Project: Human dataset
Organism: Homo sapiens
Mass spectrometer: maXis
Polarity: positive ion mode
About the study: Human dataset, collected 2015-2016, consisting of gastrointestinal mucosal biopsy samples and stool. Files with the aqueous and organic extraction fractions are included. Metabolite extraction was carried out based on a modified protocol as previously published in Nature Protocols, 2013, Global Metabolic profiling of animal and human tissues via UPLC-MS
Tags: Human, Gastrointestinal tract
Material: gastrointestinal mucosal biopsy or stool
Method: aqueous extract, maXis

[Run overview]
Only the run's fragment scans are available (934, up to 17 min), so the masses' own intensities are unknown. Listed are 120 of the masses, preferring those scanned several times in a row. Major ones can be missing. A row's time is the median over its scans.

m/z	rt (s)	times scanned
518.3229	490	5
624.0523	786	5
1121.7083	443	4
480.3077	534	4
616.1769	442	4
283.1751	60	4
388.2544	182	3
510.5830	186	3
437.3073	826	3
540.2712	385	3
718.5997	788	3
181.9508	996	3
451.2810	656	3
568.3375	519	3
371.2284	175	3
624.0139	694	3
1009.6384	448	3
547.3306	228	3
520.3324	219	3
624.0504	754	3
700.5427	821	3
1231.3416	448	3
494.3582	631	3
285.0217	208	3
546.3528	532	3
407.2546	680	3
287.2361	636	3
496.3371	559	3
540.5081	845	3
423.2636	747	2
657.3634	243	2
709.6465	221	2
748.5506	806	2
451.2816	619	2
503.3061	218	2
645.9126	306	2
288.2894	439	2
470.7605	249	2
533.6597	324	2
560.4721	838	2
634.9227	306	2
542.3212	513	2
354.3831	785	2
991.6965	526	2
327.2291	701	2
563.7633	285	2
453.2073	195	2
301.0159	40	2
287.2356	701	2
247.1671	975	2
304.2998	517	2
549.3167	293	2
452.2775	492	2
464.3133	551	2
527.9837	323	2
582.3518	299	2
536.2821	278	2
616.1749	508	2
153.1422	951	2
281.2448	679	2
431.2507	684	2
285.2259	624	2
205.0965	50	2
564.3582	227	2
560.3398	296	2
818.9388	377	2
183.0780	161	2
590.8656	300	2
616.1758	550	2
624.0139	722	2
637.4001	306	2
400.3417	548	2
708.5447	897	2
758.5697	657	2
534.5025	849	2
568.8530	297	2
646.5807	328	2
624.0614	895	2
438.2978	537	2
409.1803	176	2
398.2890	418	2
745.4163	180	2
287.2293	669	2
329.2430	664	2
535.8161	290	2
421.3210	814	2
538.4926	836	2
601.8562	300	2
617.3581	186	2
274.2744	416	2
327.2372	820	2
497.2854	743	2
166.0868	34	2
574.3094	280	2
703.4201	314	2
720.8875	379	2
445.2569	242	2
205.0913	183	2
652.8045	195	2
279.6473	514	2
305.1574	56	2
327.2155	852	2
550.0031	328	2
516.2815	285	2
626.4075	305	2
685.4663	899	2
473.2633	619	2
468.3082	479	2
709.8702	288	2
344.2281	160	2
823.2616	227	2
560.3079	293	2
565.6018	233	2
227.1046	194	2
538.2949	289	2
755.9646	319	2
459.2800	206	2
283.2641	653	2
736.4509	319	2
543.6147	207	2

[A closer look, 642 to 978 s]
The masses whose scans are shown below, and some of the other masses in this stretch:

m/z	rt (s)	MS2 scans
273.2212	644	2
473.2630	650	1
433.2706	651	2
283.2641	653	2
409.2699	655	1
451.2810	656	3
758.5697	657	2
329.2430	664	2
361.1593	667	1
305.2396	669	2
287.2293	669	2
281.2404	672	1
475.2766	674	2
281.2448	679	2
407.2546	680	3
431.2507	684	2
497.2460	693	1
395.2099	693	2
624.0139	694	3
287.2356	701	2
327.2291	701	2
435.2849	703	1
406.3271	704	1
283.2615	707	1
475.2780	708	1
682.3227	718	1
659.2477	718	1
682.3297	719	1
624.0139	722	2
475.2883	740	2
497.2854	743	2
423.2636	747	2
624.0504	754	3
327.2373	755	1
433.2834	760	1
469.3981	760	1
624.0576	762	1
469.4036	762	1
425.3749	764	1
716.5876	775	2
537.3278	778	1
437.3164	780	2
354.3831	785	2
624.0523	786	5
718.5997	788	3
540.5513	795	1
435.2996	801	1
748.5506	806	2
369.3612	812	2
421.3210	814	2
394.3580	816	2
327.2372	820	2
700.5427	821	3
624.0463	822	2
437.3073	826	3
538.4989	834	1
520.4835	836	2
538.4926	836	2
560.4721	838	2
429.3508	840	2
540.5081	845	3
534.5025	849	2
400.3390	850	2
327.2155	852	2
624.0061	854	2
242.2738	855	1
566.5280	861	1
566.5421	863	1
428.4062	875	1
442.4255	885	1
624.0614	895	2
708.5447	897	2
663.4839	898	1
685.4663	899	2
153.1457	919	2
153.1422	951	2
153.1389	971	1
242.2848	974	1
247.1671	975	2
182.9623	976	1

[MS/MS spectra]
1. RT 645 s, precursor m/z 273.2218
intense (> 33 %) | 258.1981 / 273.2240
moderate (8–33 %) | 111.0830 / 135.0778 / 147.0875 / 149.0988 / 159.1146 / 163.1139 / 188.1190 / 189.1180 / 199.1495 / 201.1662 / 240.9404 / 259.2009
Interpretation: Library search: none. Formula: undetermined.

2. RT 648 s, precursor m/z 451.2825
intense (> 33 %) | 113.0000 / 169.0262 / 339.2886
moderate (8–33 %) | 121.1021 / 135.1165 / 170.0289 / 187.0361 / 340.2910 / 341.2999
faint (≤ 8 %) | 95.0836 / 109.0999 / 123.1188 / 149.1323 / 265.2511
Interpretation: [M+H]+ of C22H43O7P; a weak lead is CCCCCCCCC=CCCCCCCCC(=O)OCC(O)COP(=O)(O)OC or something close to it. (p = 0.51). Likely class: Glycerophospholipids.
Peaks: 109.0999 = C8H13+ | 113.0000 = CH6O4P+ | 121.1021 = C9H13+ | 135.1165 = C10H15+ | 149.1323 = C11H17+ | 169.0262 = C4H10O5P+ | 187.0361 = C4H12O6P+ | 265.2511 = C18H33O+ | 339.2886 = C21H39O3+

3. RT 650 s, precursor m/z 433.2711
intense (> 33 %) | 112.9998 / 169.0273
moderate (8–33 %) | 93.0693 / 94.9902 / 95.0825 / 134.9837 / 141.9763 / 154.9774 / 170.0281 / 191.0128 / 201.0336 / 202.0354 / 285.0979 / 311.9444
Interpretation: Ion formula probably C22H42O6P+. A better scan would help confirm this.

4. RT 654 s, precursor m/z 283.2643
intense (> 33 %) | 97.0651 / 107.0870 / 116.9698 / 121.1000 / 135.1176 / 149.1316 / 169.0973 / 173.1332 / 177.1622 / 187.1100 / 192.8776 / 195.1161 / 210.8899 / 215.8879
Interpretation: Ion formula probably C18H35O2+. A better scan would help confirm this. Much of the strong signal is not assigned to this ion.

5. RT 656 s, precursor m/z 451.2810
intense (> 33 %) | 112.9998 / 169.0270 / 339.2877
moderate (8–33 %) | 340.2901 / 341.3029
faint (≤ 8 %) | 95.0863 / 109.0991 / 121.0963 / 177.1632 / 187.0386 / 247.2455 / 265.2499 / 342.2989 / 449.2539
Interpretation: Ion C22H44O7P+, likely [M+H]+ of C22H43O7P; structure open. (p = 0.90). Likely class: Glycerophospholipids.
Chance of each structure for C22H43O7P [M+H]+: CCCCCCCCC=CCCCCCCCC(=O)OCC(O)COP(=O)(O)OC (61%) | CCCCCCCCC=CCCCCCCCC(=O)OC(CO)COP(=O)(O)OC (8%) | none of these (31%)
Peaks: 95.0863 = C7H11+ | 112.9998 = CH6O4P+ | 177.1632 = C13H21+ | 265.2499 = C18H33O+ | 339.2877 = C21H39O3+ | 341.3029 = C21H41O3+

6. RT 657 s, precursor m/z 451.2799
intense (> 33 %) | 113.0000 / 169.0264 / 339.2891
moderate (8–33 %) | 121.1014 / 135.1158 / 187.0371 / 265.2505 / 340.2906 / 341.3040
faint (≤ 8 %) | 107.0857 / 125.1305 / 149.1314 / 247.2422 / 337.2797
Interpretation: [M+H]+ of C22H43O7P; a weak lead is CCCCCCCCC=CCCCCCCCC(=O)OCC(O)COP(=O)(O)OC or something close to it. (p = 0.50). Likely class: Glycerophospholipids.
Peaks: 107.0857 = C8H11+ | 113.0000 = CH6O4P+ | 121.1014 = C9H13+ | 135.1158 = C10H15+ | 149.1314 = C11H17+ | 169.0264 = C4H10O5P+ | 247.2422 = C18H31+ | 265.2505 = C18H33O+ | 339.2891 = C21H39O3+ | 341.3040 = C21H41O3+

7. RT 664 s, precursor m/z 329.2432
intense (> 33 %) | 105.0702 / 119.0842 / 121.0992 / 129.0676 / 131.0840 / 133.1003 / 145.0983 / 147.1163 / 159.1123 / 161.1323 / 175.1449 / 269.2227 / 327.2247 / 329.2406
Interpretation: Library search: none. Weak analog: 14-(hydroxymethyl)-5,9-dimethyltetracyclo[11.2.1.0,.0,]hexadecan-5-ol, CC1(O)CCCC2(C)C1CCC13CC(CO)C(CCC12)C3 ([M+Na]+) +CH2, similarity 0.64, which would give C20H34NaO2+. Tentative formulas, best first: C20H34NaO2+ 0.14. Precursor loses C2H4O2 to 269.2227. Low-mass fragments fit 161.1323 C12H17+, 147.1163 C11H15+, 105.0702 C8H9+.

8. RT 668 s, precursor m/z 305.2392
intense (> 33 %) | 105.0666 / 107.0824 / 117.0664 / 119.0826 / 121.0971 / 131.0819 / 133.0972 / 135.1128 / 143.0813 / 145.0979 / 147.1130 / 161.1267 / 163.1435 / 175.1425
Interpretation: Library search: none. Formula: undetermined.

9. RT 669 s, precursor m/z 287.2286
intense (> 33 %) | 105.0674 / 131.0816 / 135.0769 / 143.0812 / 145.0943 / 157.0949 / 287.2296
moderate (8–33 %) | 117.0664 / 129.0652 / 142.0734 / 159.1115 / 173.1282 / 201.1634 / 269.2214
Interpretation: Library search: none. Formula: undetermined.

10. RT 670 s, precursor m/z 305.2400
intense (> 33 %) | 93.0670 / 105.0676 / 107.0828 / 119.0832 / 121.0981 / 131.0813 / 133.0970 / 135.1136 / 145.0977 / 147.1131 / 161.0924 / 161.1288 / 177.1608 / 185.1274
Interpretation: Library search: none. Formula: undetermined.

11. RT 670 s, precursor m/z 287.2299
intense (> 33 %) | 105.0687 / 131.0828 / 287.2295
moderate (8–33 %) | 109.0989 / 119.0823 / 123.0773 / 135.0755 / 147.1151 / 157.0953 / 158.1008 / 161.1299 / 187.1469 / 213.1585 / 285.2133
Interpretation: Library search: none. Formula: undetermined.

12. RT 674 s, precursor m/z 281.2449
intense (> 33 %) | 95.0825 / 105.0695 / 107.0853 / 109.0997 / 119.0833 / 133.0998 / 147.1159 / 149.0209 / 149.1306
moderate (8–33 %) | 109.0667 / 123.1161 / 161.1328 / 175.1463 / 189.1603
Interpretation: Ion formula C18H33O2+; adduct and structure open. A better scan would help confirm this. Much of the strong signal is not assigned to this ion.

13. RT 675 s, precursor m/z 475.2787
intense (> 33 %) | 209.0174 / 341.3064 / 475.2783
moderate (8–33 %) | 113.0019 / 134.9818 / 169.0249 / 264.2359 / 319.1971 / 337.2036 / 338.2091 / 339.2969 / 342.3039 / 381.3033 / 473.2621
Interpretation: Ion formula probably C22H45NaO7P+.

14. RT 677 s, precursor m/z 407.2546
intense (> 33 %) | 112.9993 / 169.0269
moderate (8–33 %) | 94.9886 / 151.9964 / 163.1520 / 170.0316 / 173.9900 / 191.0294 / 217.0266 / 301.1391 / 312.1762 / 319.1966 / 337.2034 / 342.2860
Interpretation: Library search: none. Formula: undetermined.

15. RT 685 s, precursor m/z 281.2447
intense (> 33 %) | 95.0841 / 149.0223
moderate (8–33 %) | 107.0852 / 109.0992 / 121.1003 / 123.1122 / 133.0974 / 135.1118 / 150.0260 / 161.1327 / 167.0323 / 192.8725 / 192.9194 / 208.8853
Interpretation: Ion formula probably C18H33O2+. A better scan would help confirm this. Much of the strong signal is not assigned to this ion.

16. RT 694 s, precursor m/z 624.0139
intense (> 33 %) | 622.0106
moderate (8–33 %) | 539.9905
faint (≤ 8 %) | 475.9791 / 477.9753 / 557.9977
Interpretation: Likely inorganic or metal-containing ion. (p = 0.80)

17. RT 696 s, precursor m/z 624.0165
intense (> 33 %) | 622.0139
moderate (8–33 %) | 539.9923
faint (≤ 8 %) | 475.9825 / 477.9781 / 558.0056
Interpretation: Likely inorganic or metal-containing ion. (p = 0.80)

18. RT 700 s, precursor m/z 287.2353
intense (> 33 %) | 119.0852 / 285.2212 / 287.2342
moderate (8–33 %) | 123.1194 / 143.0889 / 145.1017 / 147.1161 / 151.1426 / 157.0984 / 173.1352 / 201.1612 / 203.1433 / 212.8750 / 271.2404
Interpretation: Ion formula C20H31O+; adduct and structure open.

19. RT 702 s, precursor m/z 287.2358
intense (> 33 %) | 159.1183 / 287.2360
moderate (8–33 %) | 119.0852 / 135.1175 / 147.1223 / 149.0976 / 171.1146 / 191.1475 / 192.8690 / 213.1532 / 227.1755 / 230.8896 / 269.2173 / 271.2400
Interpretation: Ion formula C20H31O+; adduct and structure open. Much of the strong signal is not assigned to this ion.

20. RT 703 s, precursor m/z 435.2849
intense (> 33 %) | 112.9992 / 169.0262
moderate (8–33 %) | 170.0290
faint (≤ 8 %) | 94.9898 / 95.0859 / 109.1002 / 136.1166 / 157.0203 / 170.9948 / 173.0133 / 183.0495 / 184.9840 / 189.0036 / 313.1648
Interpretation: Ion formula probably C22H44O6P+. (p = 0.56).
Chance of each structure: CCCCCCCCCCCCCCCCCC(=O)OCC(O)COP(=O)(O)OC as [M+H-H2O]+ (8%) | (4-octadecanoyloxy-3-oxobutyl)phosphonic acid, CCCCCCCCCCCCCCCCCC(=O)OCC(=O)CCP(=O)(O)O as [M+H]+ (4%) | none of these (88%)
Peaks: 94.9898 = CH4O3P+ | 95.0859 = C7H11+ | 109.1002 = C8H13+ | 112.9992 = CH6O4P+ | 169.0262 = C4H10O5P+

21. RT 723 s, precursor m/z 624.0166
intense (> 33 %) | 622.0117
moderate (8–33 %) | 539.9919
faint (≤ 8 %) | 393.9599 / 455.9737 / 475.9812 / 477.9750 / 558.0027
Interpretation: Likely inorganic or metal-containing ion. (p = 0.80)

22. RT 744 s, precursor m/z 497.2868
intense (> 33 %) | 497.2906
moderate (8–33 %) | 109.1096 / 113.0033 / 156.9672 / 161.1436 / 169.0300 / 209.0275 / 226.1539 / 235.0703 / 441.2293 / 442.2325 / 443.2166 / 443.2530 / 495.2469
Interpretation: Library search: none. Formula: undetermined. Precursor loses 3 H2O to 443.2530.

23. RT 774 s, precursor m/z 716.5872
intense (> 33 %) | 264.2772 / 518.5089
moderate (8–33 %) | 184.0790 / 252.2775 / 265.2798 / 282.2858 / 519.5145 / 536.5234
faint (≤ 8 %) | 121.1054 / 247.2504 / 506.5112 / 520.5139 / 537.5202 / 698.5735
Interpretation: Ion formula probably C44H78NO6+. A better scan would help confirm this. Much of the strong signal is not assigned to this ion.

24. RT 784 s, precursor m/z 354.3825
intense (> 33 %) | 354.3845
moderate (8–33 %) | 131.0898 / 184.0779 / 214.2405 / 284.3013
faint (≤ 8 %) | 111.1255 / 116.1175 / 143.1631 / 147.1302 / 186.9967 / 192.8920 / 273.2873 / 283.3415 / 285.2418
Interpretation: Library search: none. Formula: undetermined. Low-mass fragments fit 116.1175 C5H14N3+.

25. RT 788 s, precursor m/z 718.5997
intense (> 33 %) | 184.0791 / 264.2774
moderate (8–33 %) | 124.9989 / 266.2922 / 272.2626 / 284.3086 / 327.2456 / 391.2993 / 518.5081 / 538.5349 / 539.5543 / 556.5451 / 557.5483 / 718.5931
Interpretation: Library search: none. Formula: undetermined. Precursor loses C6H10O5 to 556.5451, C6H12O6 to 538.5349.

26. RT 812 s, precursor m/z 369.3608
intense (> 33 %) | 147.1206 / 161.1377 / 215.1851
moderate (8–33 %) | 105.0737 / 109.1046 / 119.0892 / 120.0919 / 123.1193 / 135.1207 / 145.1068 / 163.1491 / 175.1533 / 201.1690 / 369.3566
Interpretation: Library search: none. Formula: undetermined. Low-mass fragments fit 145.1068 C5H13N4O+.

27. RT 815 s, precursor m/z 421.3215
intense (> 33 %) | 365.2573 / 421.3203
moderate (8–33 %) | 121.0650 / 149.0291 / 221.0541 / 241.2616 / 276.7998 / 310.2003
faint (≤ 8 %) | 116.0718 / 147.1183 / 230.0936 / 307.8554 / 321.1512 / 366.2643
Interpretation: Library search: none. Formula: undetermined. Precursor loses C4H8 to 365.2573.

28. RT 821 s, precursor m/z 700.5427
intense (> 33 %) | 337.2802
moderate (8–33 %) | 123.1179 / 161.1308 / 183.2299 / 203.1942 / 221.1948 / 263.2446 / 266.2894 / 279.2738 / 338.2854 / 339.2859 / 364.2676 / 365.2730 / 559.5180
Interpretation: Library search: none. Formula: undetermined.

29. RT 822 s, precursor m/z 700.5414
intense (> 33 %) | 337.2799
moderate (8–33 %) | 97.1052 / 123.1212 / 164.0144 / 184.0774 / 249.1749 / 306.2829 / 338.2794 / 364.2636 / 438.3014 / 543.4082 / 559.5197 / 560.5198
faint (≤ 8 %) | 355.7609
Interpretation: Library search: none. Formula: undetermined. Precursor loses C2H8NO4P to 559.5197.

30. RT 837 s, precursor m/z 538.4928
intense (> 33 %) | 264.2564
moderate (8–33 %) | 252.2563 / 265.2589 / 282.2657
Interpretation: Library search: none. Tentative formulas, best first: C32H64N3O3+ 0.11.

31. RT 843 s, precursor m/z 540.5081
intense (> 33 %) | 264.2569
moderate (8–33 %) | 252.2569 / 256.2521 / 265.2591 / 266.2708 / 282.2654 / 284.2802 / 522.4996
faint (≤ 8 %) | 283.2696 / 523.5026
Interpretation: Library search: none. Tentative formulas, best first: C32H66N3O3+ 0.08. Precursor loses H2O to 522.4996.

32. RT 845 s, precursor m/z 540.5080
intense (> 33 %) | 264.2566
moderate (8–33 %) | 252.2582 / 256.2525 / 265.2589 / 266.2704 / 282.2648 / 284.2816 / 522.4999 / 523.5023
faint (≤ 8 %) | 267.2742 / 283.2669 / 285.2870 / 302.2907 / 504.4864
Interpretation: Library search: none. Tentative formulas, best first: C32H66N3O3+ 0.16. Precursor loses H2O to 522.4999.

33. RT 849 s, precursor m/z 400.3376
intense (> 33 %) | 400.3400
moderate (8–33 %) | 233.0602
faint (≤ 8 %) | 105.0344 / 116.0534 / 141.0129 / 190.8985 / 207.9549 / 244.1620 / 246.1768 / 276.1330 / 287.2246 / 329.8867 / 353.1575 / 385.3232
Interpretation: Ion formula probably C23H46NO4+. A better scan would help confirm this.

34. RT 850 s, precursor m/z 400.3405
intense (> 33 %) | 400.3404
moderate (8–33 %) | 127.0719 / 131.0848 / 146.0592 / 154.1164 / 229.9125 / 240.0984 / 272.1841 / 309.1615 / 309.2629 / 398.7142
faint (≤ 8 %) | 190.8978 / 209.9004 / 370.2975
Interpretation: Ion formula probably C23H46NO4+.

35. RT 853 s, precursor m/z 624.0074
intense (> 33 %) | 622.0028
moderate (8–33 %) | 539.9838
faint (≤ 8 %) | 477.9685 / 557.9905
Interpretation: Likely inorganic or metal-containing ion. (p = 0.80)

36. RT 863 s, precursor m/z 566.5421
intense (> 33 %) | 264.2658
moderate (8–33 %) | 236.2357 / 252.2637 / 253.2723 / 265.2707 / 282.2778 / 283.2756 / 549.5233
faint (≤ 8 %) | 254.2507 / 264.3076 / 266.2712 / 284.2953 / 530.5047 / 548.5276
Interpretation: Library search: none. Tentative formulas, best first: C38H68N3+ 0.10.

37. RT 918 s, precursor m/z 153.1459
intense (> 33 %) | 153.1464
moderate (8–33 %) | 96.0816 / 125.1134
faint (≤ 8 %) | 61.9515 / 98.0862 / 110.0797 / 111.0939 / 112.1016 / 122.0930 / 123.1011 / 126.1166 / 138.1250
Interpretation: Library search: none. Formula: undetermined. Precursor loses C2H4 to 125.1134.

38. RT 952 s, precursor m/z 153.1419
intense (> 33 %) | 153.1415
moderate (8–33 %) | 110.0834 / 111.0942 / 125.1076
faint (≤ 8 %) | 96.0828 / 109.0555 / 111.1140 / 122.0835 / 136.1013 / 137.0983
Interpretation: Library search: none. Formula: undetermined. Precursor loses C3H6 to 111.0942.

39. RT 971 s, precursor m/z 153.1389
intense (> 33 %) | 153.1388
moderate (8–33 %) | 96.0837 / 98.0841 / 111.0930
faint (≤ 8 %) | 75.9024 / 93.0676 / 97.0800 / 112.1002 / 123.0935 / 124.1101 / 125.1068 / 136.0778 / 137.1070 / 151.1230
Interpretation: Ion formula C9H17N2+; adduct and structure open.

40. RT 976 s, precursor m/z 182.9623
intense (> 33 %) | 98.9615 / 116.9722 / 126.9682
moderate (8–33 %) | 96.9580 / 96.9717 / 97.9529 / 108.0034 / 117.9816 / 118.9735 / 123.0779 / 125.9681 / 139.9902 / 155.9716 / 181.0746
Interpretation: Likely inorganic or metal-containing ion. A better scan would help confirm this. (p = 0.78)

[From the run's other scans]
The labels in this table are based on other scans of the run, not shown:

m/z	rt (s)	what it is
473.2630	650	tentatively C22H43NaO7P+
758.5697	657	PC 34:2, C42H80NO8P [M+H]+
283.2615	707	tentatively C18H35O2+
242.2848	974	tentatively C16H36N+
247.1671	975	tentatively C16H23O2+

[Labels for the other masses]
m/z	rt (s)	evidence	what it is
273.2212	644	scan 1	unlabelled
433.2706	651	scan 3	tentatively C22H42O6P+
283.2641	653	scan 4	tentatively C18H35O2+ (the spectrum may be mixed)
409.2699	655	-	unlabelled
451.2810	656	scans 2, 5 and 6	tentatively CCCCCCCCC=CCCCCCCCC(=O)OCC(O)COP(=O)(O)OC or an isomer, C22H43O7P [M+H]+
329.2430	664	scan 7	unlabelled
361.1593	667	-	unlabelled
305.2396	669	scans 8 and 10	unlabelled
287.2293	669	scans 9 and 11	unlabelled
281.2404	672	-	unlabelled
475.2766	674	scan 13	tentatively C22H45NaO7P+
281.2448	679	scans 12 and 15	probably C18H33O2+ (the spectrum may be mixed)
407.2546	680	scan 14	unlabelled
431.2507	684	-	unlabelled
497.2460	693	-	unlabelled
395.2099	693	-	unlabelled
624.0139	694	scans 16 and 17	probably an inorganic or metal-containing ion
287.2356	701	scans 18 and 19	probably C20H31O+
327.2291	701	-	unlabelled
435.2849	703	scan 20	tentatively C22H44O6P+
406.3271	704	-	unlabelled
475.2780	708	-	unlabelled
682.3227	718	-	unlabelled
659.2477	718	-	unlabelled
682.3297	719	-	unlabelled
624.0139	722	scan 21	probably an inorganic or metal-containing ion
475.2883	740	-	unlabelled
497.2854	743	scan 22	unlabelled
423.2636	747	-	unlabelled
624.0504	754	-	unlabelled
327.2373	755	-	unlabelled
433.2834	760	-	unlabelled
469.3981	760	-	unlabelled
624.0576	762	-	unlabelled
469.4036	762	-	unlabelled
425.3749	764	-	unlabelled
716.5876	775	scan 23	tentatively C44H78NO6+ (the spectrum may be mixed)
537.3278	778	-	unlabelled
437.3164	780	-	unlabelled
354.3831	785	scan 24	unlabelled
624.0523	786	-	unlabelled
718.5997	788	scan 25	unlabelled
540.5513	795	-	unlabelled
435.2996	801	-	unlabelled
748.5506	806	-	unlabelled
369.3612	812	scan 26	unlabelled
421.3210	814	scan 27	unlabelled
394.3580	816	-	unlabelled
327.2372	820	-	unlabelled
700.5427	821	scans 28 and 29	unlabelled
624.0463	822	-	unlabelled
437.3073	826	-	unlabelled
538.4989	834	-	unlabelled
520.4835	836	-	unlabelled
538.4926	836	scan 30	unlabelled
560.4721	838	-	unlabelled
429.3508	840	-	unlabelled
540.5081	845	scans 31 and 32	unlabelled
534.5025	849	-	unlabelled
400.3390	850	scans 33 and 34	tentatively C23H46NO4+
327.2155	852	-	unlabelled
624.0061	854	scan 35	probably an inorganic or metal-containing ion
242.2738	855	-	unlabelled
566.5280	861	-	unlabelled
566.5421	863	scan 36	unlabelled
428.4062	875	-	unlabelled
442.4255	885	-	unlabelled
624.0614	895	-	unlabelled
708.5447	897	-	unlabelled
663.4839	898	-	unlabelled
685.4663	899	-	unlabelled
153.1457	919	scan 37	unlabelled
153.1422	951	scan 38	unlabelled
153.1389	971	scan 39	probably C9H17N2+
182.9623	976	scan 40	probably an inorganic or metal-containing ion